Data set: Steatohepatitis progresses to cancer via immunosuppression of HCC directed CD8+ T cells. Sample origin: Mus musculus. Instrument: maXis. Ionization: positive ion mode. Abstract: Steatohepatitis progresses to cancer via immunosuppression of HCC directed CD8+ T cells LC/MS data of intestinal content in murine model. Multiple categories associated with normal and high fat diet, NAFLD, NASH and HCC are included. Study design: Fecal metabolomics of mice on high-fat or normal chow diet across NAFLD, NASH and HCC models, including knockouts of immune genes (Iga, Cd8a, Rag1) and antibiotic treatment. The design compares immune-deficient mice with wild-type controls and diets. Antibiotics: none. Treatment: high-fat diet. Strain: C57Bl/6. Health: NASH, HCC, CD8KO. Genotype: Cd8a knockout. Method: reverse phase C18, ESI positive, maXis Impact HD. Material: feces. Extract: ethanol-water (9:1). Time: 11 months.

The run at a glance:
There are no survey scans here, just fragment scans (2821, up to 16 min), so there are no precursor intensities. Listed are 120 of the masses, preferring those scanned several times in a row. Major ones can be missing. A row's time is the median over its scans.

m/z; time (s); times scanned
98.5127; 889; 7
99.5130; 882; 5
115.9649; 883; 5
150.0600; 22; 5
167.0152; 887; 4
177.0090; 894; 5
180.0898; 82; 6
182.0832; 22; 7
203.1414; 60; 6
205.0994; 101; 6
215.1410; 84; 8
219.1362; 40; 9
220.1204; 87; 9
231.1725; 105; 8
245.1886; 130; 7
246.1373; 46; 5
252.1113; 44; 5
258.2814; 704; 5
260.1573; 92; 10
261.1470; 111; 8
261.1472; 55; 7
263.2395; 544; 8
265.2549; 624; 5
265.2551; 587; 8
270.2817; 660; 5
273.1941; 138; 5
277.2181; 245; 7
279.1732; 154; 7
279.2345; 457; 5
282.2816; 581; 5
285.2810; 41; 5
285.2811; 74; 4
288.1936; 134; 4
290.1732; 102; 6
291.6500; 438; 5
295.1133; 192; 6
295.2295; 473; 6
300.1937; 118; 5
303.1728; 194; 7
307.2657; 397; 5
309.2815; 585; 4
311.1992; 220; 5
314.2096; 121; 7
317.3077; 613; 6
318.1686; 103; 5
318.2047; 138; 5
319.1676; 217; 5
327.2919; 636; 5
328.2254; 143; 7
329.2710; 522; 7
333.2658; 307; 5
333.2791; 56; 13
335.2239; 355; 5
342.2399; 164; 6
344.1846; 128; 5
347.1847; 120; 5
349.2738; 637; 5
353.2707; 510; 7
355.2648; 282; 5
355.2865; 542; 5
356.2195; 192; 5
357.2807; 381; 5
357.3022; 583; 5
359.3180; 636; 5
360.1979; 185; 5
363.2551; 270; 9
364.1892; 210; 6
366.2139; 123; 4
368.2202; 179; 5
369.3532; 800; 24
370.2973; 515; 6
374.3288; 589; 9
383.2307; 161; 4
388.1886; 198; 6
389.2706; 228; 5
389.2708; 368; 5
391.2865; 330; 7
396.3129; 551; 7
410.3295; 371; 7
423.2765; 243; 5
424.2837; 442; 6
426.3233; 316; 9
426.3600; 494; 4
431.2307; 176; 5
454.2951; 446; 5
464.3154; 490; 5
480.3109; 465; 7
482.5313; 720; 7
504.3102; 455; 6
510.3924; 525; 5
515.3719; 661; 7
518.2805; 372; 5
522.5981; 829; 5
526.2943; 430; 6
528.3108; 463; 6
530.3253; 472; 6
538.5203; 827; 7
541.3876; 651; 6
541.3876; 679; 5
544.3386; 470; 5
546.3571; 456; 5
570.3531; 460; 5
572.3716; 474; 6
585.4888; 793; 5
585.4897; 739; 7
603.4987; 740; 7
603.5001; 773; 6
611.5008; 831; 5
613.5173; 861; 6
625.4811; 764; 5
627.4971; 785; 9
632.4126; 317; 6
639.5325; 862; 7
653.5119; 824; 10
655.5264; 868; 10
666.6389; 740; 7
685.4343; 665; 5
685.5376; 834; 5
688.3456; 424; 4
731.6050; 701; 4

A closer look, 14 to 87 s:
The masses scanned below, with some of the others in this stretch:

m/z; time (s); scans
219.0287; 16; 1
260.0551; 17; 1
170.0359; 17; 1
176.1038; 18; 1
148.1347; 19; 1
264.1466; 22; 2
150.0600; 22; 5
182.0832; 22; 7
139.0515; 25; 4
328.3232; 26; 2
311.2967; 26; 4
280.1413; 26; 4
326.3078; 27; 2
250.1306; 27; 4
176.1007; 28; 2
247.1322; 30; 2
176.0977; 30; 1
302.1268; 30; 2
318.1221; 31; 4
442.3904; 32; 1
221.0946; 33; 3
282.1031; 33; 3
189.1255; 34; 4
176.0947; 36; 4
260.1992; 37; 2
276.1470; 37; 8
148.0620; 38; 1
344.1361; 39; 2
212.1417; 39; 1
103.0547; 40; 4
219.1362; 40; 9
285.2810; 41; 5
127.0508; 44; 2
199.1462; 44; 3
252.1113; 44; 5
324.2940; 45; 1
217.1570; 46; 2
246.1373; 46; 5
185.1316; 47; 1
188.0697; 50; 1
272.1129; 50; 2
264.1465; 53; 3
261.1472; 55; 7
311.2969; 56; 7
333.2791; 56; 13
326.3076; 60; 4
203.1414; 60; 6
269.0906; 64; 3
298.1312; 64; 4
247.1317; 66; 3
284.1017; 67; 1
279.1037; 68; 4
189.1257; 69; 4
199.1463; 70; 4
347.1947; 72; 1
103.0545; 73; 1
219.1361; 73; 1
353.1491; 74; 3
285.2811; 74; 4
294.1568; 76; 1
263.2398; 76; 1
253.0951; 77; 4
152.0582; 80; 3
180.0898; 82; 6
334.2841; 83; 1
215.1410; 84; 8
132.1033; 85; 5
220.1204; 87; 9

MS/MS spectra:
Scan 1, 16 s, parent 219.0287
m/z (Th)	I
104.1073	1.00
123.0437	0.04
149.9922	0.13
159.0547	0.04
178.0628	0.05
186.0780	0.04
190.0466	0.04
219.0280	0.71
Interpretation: Reads as inorganic or metal-containing ion. A better scan would help confirm this.

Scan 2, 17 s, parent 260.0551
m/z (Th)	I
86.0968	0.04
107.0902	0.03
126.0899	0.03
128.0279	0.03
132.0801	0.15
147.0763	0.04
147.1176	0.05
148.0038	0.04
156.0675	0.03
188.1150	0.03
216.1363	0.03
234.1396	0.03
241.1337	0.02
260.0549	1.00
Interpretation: Ion formula probably C6H15NO8P+. A better scan would help confirm this.

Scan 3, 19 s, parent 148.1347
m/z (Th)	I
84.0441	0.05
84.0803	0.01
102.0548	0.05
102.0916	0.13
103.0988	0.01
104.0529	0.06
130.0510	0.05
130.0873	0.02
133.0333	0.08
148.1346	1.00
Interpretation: Ion formula probably C7H18NO2+. A better scan would help confirm this.

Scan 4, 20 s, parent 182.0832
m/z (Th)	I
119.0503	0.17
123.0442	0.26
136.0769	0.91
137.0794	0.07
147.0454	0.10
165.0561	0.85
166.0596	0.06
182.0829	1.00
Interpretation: [M+H]+ of C9H11NO3, probably Tyrosine, NC(Cc1ccc(O)cc1)C(=O)O.
Possible structures for C9H11NO3 [M+H]+ (probability):
- Tyrosine, NC(Cc1ccc(O)cc1)C(=O)O 90%
- other 10%
Annotated peaks:
- 182.0829 C9H12NO3+ (precursor)
- 165.0561 C9H9O3+ (loss of NH3)
- 147.0454 C9H7O2+ (loss of H2O + NH3)
- 136.0769 C8H10NO+ tyrosine immonium
- 123.0442 C7H7O2+ (loss of C2H5NO)
- 119.0503 C8H7O+ (loss of CH5NO2)

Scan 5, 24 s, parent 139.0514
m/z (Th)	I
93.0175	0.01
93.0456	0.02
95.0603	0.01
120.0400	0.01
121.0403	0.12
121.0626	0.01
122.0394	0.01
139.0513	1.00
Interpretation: [M+H]+ of C6H6N2O2, probably Urocanic acid, O=C(O)C=Cc1cnc[nH]1.
Possible structures for C6H6N2O2 [M+H]+ (probability):
- Urocanic acid, O=C(O)C=Cc1cnc[nH]1 89%
- 2-(1H-pyrimidin-6-ylidene)acetic acid, O=C(O)C=C1C=CN=CN1 4%
- other 7%
Annotated peaks:
- 139.0513 C6H7N2O2+ (precursor)
- 121.0403 C6H5N2O+ (loss of H2O)
- 95.0603 C5H7N2+ (loss of CO2)
- 93.0456 C5H5N2+ (loss of CH2O2)

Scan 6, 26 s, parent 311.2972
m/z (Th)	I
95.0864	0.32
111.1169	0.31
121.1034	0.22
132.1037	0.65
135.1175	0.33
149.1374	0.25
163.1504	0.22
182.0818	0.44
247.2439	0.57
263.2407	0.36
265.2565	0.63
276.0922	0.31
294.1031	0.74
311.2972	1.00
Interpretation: Ion formula C20H39O2+; adduct and structure open. A better scan would help confirm this.

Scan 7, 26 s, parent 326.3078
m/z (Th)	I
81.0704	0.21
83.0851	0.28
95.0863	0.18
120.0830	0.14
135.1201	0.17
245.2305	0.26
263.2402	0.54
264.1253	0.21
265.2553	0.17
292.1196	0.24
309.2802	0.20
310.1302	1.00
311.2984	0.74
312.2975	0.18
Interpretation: Ion formula probably C20H40NO2+. Much of the strong signal is not assigned to this ion.

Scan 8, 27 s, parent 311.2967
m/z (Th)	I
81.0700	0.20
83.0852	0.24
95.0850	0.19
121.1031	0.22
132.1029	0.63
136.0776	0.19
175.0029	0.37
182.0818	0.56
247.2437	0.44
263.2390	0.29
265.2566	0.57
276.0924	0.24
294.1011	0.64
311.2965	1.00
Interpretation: Ion formula C20H39O2+; adduct and structure open.

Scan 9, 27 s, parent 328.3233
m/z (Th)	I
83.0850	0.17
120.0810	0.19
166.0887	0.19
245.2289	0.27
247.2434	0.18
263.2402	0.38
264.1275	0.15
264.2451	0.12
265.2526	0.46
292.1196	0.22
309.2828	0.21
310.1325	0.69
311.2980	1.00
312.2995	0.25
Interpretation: C20H42NO2+; most likely C20H38O2 as [M+NH4]+. No structure assigned.

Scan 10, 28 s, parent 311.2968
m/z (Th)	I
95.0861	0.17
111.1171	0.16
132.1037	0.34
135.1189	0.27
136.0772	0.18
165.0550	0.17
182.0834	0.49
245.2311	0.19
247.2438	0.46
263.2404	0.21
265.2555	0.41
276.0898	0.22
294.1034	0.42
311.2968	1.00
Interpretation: Mass differences fit C2H6O to 265.2555. Fragments with one fitting formula: 111.1171 C8H15+.

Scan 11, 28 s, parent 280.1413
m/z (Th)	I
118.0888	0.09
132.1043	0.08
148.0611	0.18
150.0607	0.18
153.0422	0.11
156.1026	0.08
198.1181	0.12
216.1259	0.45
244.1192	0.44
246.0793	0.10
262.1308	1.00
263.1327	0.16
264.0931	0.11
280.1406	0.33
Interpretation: C11H22NO7+; most likely C11H21NO7 as [M+H]+. No structure assigned.
Possible structures for C11H21NO7 [M+H]+ (probability):
- N-(1-Deoxy-1-fructosyl)valine, CC(C)C(NCC1(O)OC(CO)C(O)C1O)C(=O)O 23%
- CC(C)C(NCC(=O)C(O)C(O)C(O)CO)C(=O)O 12%
- N-(1-deoxy-fructopyranos-1-yl)-valine betaine, CC(C)C(NCC1(O)OCC(O)C(O)C1O)C(=O)O 9%
- CC(C)C(NC(C=O)C(O)C(O)C(O)CO)C(=O)O 7%
- other 49%
Annotated peaks:
- 280.1406 C11H22NO7+ (precursor)
- 262.1308 C11H20NO6+ (loss of H2O)
- 244.1192 C11H18NO5+ (loss of 2 H2O)
- 216.1259 C10H18NO4+ (loss of CH2O2 + H2O)
- 156.1026 C8H14NO2+ (loss of C3H8O5)
- 148.0611 C5H10NO4+ (loss of C6H12O3)
- 132.1043 C6H14NO2+ (loss of C5H8O5)
- 118.0888 C5H12NO2+ (loss of C6H10O5)

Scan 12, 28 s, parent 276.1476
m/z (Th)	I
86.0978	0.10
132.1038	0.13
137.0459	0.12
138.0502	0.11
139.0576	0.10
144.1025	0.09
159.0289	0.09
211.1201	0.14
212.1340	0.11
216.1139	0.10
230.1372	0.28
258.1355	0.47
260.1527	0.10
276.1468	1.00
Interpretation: Tentative formulas, best first: C12H22NO6+, score 0.55. The first would be C12H21NO6 as [M+H]+. Assuming C12H22NO6+: fragments: 258.1355 C12H20NO5+, 230.1372 C11H20NO4+, 211.1201 C8H19O6+, 159.0289 C6H7O5+, 144.1025 C7H14NO2+, 137.0459 C4H9O5+, 132.1038 C6H14NO2+, 86.0978 C5H12N+. Mass differences fit H2O to 258.1355, C5H8O4 to 144.1025.

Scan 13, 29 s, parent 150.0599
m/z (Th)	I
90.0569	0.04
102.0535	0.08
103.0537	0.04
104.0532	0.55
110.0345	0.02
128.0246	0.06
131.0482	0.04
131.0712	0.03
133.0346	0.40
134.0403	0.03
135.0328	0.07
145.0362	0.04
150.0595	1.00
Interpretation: Ion formula C5H12NO2S+; adduct and structure open. A better scan would help confirm this.

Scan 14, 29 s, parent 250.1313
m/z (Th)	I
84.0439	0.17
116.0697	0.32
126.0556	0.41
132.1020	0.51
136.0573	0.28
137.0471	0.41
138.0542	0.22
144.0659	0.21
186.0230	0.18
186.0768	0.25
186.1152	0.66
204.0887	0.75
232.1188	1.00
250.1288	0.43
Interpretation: C10H20NO6+; most likely C10H19NO6 as [M+H]+. No structure assigned.
Annotated peaks:
- 250.1288 C10H20NO6+ (precursor)
- 232.1188 C10H18NO5+ (loss of H2O)
- 204.0887 C8H14NO5+ (loss of C2H6O)
- 186.1152 C9H16NO3+ (loss of CH2O2 + H2O)
- 186.0768 C8H12NO4+
- 144.0659 C6H10NO3+ (loss of C4H10O3)
- 138.0542 C7H8NO2+
- 132.1020 C6H14NO2+ (loss of C4H6O4)
- 126.0556 C6H8NO2+
- 116.0697 C5H10NO2+ (loss of C5H10O4)
- 84.0439 C4H6NO+ (loss of C6H14O5)

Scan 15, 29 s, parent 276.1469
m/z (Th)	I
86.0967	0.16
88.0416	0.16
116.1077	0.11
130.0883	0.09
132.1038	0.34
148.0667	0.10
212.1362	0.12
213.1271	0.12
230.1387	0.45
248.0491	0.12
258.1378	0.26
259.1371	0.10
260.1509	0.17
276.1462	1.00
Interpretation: Ion formula probably C12H22NO6+. A better scan would help confirm this.

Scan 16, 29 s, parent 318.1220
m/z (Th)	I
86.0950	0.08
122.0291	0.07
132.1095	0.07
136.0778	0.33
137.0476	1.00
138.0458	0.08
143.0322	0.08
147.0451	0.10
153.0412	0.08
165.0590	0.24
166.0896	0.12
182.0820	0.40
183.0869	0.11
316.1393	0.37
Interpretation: Fragments with one fitting formula: 86.0950 C5H12N+.

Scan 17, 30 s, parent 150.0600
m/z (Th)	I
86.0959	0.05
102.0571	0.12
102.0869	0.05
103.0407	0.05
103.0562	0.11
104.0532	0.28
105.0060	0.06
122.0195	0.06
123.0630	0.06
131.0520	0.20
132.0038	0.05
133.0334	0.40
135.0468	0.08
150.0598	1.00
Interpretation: [M+H]+ of C5H11NO2S; a weak lead is Methionine, CSCCC(N)C(=O)O or something close to it. Likely class: Carboxylic acids and derivatives.
Possible structures for C5H11NO2S [M+H]+ (probability):
- Methionine, CSCCC(N)C(=O)O 39%
- 1-(2-aminoethylsulfanyl)ethyl formate, CC(OC=O)SCCN 4%
- other 57%
Annotated peaks:
- 150.0598 C5H12NO2S+ (precursor)
- 133.0334 C5H9O2S+ (loss of NH3)
- 104.0532 C4H10NS+ (loss of CH2O2)
- 102.0571 C4H8NO2+ (loss of CH4S)
- 86.0959 C5H12N+ (loss of O2S)

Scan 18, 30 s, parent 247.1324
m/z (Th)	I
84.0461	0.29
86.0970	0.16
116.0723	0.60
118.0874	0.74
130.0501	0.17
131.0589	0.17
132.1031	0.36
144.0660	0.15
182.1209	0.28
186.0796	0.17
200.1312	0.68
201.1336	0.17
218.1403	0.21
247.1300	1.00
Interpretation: Ion formula probably C10H19N2O5+. A better scan would help confirm this.

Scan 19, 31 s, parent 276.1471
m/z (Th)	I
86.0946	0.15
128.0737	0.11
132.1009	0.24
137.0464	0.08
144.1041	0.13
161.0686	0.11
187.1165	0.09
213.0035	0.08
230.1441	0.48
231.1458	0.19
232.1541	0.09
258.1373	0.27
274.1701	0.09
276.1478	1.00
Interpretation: Ion formula probably C12H22NO6+. A better scan would help confirm this.

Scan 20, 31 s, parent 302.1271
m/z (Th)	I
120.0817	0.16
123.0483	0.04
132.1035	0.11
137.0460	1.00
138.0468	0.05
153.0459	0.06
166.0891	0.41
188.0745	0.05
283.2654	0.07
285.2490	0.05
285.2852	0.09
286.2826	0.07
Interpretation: Ion formula probably C14H16N5O3+. A better scan would help confirm this.
Annotated peaks:
- 137.0460 C5H5N4O+ (loss of C9H11NO2)
- 120.0817 C8H10N+ (loss of C6H6N4O3)

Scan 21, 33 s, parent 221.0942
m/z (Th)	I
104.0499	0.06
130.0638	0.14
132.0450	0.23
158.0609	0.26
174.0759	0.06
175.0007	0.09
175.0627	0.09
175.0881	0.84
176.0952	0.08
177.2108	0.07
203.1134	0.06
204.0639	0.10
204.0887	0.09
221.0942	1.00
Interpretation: C11H13N2O3+; most likely C11H12N2O3 as [M+H]+. No structure assigned.
Possible structures for C11H12N2O3 [M+H]+ (probability):
- Oxindolylalanine, NC(CC1C(=O)Nc2ccccc21)C(=O)O 21%
- 2-hydroxy-tryptophan, NC(Cc1c(O)[nH]c2ccccc12)C(=O)O 8%
- other 71%
Annotated peaks:
- 221.0942 C11H13N2O3+ (precursor)
- 175.0881 C10H11N2O+ (loss of CH2O2)
- 158.0609 C10H8NO+ (loss of CH5NO2)
- 132.0450 C8H6NO+ (loss of C3H7NO2)
- 104.0499 C7H6N+ (loss of C4H7NO3)

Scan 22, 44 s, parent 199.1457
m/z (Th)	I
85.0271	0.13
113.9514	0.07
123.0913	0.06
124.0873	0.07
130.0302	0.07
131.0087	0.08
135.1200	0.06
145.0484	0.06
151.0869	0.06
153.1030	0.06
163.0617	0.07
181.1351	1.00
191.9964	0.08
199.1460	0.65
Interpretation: C10H19N2O2+; most likely C10H18N2O2 as [M+H]+. No structure assigned. A better scan would help confirm this.
Annotated peaks:
- 199.1460 C10H19N2O2+ (precursor)
- 181.1351 C10H17N2O+ (loss of H2O)
- 153.1030 C8H13N2O+ (loss of C2H6O)
- 151.0869 C8H11N2O+
- 123.0913 C7H11N2+ (loss of C3H8O2)
- 85.0271 C4H5O2+ (loss of C6H14N2)

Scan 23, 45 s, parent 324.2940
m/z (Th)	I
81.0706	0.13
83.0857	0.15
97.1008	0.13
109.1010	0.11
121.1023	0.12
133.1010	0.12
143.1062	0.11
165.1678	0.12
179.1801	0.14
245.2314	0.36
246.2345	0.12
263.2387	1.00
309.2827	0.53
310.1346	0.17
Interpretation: Fragments with one fitting formula: 121.1023 C9H13+, 97.1008 C7H13+, 83.0857 C6H11+.

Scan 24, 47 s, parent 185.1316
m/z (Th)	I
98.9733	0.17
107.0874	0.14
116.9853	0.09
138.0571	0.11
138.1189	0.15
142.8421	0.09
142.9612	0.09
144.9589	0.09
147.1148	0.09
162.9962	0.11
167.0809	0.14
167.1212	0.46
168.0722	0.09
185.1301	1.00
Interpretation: Ion formula probably C9H17N2O2+. A better scan would help confirm this.

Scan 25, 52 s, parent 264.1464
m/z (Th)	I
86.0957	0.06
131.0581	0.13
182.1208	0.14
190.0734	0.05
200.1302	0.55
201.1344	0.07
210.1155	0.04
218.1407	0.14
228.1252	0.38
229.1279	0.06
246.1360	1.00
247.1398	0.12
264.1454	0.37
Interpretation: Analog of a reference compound (CC(C)CC(NC(C=O)C(O)C(O)C(O)CO)C(=O)O); mass difference -30.0106, -CH2O. Ion C11H22NO6+, neutral C11H21NO6. The formula is firmer than the structure.
Annotated peaks:
- 264.1454 C11H22NO6+ (precursor)
- 246.1360 C11H20NO5+ (loss of H2O)
- 228.1252 C11H18NO4+ (loss of 2 H2O)
- 218.1407 C10H20NO4+ (loss of CH2O2)
- 210.1155 C11H16NO3+ (loss of 3 H2O)
- 200.1302 C10H18NO3+ (loss of CH2O2 + H2O)
- 190.0734 C7H12NO5+ (loss of C4H10O)
- 86.0957 C5H12N+ (loss of C6H10O6)

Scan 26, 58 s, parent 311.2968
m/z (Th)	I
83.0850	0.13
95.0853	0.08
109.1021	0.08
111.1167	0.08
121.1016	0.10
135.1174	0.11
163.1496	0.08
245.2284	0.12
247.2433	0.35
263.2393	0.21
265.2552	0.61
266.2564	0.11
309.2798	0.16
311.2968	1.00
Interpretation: Ion formula C20H39O2+; adduct and structure open. Likely class: Fatty Acyls.
Annotated peaks:
- 311.2968 C20H39O2+ (precursor)
- 265.2552 C18H33O+ (loss of C2H6O)
- 263.2393 C18H31O+
- 247.2433 C18H31+
- 245.2284 C18H29+
- 163.1496 C12H19+
- 135.1174 C10H15+
- 121.1016 C9H13+
- 111.1167 C8H15+
- 109.1021 C8H13+
- 95.0853 C7H11+
- 83.0850 C6H11+

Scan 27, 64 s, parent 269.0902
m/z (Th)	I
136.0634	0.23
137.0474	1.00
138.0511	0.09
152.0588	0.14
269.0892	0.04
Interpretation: C10H12N4O5, seen as [M+H]+; assigned to Inosine, O=c1nc[nH]c2c1ncn2C1OC(CO)C(O)C1O. Likely class: Purine nucleosides.
Possible structures for C10H12N4O5 [M+H]+ (probability):
- Inosine, O=c1nc[nH]c2c1ncn2C1OC(CO)C(O)C1O 90%
- other 10%
Annotated peaks:
- 269.0892 C10H13N4O5+ (precursor)
- 137.0474 C5H5N4O+ (loss of C5H8O4)

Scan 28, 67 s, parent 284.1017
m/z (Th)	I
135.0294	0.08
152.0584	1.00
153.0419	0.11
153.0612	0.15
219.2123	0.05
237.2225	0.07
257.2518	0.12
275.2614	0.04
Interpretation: C10H14N5O5+; most likely C10H13N5O5 as [M+H]+. No structure assigned.
Possible structures for C10H13N5O5 [M+H]+ (probability):
- Guanosine, Nc1nc2c(ncn2C2OC(CO)C(O)C2O)c(=O)[nH]1 4%
- Crotonoside, Nc1nc(O)nc2c1ncn2C1OC(CO)C(O)C1O 4%
- 7-beta-Ribofuranosylguanine, Nc1nc2ncn(C3OC(CO)C(O)C3O)c2c(=O)[nH]1 3%
- other 89%
Annotated peaks:
- 153.0419 C5H5N4O2+ (loss of C5H9NO3)
- 152.0584 C5H6N5O+ (loss of C5H8O4)

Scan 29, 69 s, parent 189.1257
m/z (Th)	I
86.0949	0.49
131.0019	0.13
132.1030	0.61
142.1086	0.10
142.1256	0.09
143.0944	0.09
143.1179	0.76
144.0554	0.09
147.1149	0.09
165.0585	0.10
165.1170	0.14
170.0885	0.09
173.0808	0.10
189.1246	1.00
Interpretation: C8H17N2O3+; most likely C8H16N2O3 as [M+H]+. No structure assigned.
Possible structures for C8H16N2O3 [M+H]+ (probability):
- Gly-Leu, CC(C)CC(NC(=O)CN)C(=O)O 26%
- Gly-Ile, CCC(C)C(NC(=O)CN)C(=O)O 5%
- 3-methyl-2-(methylcarbamoylamino)pentanoic acid, CCC(C)C(NC(=O)NC)C(=O)O 3%
- other 66%
Annotated peaks:
- 189.1246 C8H17N2O3+ (precursor)
- 147.1149 C6H15N2O2+ (loss of C2H2O)
- 143.1179 C7H15N2O+ (loss of CH2O2)
- 132.1030 C6H14NO2+ (loss of C2H3NO)

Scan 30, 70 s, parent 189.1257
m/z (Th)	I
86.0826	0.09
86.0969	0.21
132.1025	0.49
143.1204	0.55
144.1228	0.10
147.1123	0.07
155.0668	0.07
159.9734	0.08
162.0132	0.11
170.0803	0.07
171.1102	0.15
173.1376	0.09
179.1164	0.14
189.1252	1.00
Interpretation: C8H17N2O3+; most likely C8H16N2O3 as [M+H]+. No structure assigned. Likely class: Carboxylic acids and derivatives.
Possible structures for C8H16N2O3 [M+H]+ (probability):
- Gly-Leu, CC(C)CC(NC(=O)CN)C(=O)O 26%
- Gly-Ile, CCC(C)C(NC(=O)CN)C(=O)O 5%
- other 69%
Annotated peaks:
- 189.1252 C8H17N2O3+ (precursor)
- 147.1123 C6H15N2O2+ (loss of C2H2O)
- 143.1204 C7H15N2O+ (loss of CH2O2)
- 132.1025 C6H14NO2+ (loss of C2H3NO)
- 86.0969 C5H12N+ (loss of C3H5NO3)

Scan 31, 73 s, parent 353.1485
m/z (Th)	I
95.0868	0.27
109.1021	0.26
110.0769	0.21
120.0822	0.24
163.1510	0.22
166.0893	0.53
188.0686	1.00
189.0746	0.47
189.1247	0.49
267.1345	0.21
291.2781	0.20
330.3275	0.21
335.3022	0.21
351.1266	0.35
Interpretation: Ion formula C18H22N2NaO4+; adduct and structure open. This ion alone may not settle the call.
Annotated peaks:
- 188.0686 C9H11NNaO2+ (loss of C9H11NO2)
- 120.0822 C8H10N+
- 109.1021 C8H13+
- 95.0868 C7H11+

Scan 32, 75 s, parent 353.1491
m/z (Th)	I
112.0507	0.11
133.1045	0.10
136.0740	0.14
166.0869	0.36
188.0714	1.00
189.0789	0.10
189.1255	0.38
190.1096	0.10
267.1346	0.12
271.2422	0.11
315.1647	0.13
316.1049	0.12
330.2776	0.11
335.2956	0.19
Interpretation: Ion formula C18H22N2NaO4+; adduct and structure open. This ion alone may not settle the call.
Annotated peaks:
- 190.1096 C8H16NO4+ (loss of C10H6NNa)
- 166.0869 C9H12NO2+ (loss of C9H10NNaO2)
- 136.0740 C6H11NNaO+

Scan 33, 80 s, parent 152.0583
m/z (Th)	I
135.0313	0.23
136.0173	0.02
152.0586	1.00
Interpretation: Ion formula C5H6N5O+; adduct and structure open.
Annotated peaks:
- 152.0586 C5H6N5O+ (precursor)
- 135.0313 C5H3N4O+ (loss of NH3)

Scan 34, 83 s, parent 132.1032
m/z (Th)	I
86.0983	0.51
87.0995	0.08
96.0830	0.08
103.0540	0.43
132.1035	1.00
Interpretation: C6H14NO2+; most likely C6H13NO2 as [M+H]+. No structure assigned. Likely class: Carboxylic acids and derivatives.
Possible structures for C6H13NO2 [M+H]+ (probability):
- Leucine, CC(C)CC(N)C(=O)O 15%
- Isoleucine, CCC(C)C(N)C(=O)O 5%
- 3-hydroxy-3-methyl-1-(methylamino)butan-2-one, CNCC(=O)C(C)(C)O 3%
- other 77%
Annotated peaks:
- 132.1035 C6H14NO2+ (precursor)
- 96.0830 C6H10N+ (loss of 2 H2O)
- 86.0983 C5H12N+ (loss of CH2O2)

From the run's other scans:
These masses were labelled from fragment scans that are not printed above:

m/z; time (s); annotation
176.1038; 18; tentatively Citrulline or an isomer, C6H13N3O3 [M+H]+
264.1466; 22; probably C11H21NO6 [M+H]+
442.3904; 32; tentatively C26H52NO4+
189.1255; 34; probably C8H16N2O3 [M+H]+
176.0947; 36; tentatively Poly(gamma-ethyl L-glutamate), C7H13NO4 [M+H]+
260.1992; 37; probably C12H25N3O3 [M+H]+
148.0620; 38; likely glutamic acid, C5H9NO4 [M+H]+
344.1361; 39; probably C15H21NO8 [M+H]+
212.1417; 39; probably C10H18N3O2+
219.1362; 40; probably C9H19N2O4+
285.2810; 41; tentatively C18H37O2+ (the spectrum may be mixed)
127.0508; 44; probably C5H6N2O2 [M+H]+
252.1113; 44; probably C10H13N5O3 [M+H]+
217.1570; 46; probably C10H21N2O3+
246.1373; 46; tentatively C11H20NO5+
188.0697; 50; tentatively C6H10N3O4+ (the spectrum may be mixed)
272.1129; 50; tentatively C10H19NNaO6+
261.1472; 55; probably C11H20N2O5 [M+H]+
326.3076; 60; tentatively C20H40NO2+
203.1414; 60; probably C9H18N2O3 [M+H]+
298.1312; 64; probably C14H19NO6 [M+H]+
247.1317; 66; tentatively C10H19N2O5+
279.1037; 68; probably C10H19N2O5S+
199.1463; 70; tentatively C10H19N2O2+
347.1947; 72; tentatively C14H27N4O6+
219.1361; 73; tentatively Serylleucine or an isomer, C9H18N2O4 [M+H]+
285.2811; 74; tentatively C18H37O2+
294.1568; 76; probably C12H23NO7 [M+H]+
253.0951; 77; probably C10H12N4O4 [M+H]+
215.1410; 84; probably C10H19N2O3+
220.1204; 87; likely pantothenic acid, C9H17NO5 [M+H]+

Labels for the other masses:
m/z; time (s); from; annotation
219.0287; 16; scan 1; probably an inorganic or metal-containing ion
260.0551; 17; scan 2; tentatively C6H15NO8P+
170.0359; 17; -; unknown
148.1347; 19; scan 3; tentatively C7H18NO2+
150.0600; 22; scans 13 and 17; tentatively Methionine or an isomer, C5H11NO2S [M+H]+
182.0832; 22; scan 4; likely Tyrosine, C9H11NO3 [M+H]+
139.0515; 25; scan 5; likely Urocanic acid, C6H6N2O2 [M+H]+
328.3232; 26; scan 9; probably C20H38O2 [M+NH4]+
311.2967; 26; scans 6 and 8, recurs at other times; probably C20H39O2+ (perhaps background, or a peak's tail)
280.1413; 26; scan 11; probably C11H21NO7 [M+H]+
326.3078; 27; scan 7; tentatively C20H40NO2+ (the spectrum may be mixed)
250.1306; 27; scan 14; probably C10H19NO6 [M+H]+
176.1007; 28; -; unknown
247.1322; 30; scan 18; tentatively C10H19N2O5+
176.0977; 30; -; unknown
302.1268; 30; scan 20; tentatively C14H16N5O3+
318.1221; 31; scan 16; unknown
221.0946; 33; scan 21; probably C11H12N2O3 [M+H]+
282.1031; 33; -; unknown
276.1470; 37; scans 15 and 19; tentatively C12H22NO6+
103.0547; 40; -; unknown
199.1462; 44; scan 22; probably C10H18N2O2 [M+H]+
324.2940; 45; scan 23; unknown
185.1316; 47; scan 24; tentatively C9H17N2O2+
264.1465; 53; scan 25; C11H22NO6+
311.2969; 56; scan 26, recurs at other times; C20H39O2+ (perhaps background, or a peak's tail)
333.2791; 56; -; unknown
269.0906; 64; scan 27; Inosine, C10H12N4O5 [M+H]+
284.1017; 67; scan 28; probably C10H13N5O5 [M+H]+
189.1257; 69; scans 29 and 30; probably C8H16N2O3 [M+H]+
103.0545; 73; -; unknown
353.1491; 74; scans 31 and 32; probably C18H22N2NaO4+
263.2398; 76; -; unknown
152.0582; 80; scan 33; C5H6N5O+
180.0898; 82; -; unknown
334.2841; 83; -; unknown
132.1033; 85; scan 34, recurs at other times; probably C6H13NO2 [M+H]+ (perhaps background, or a peak's tail)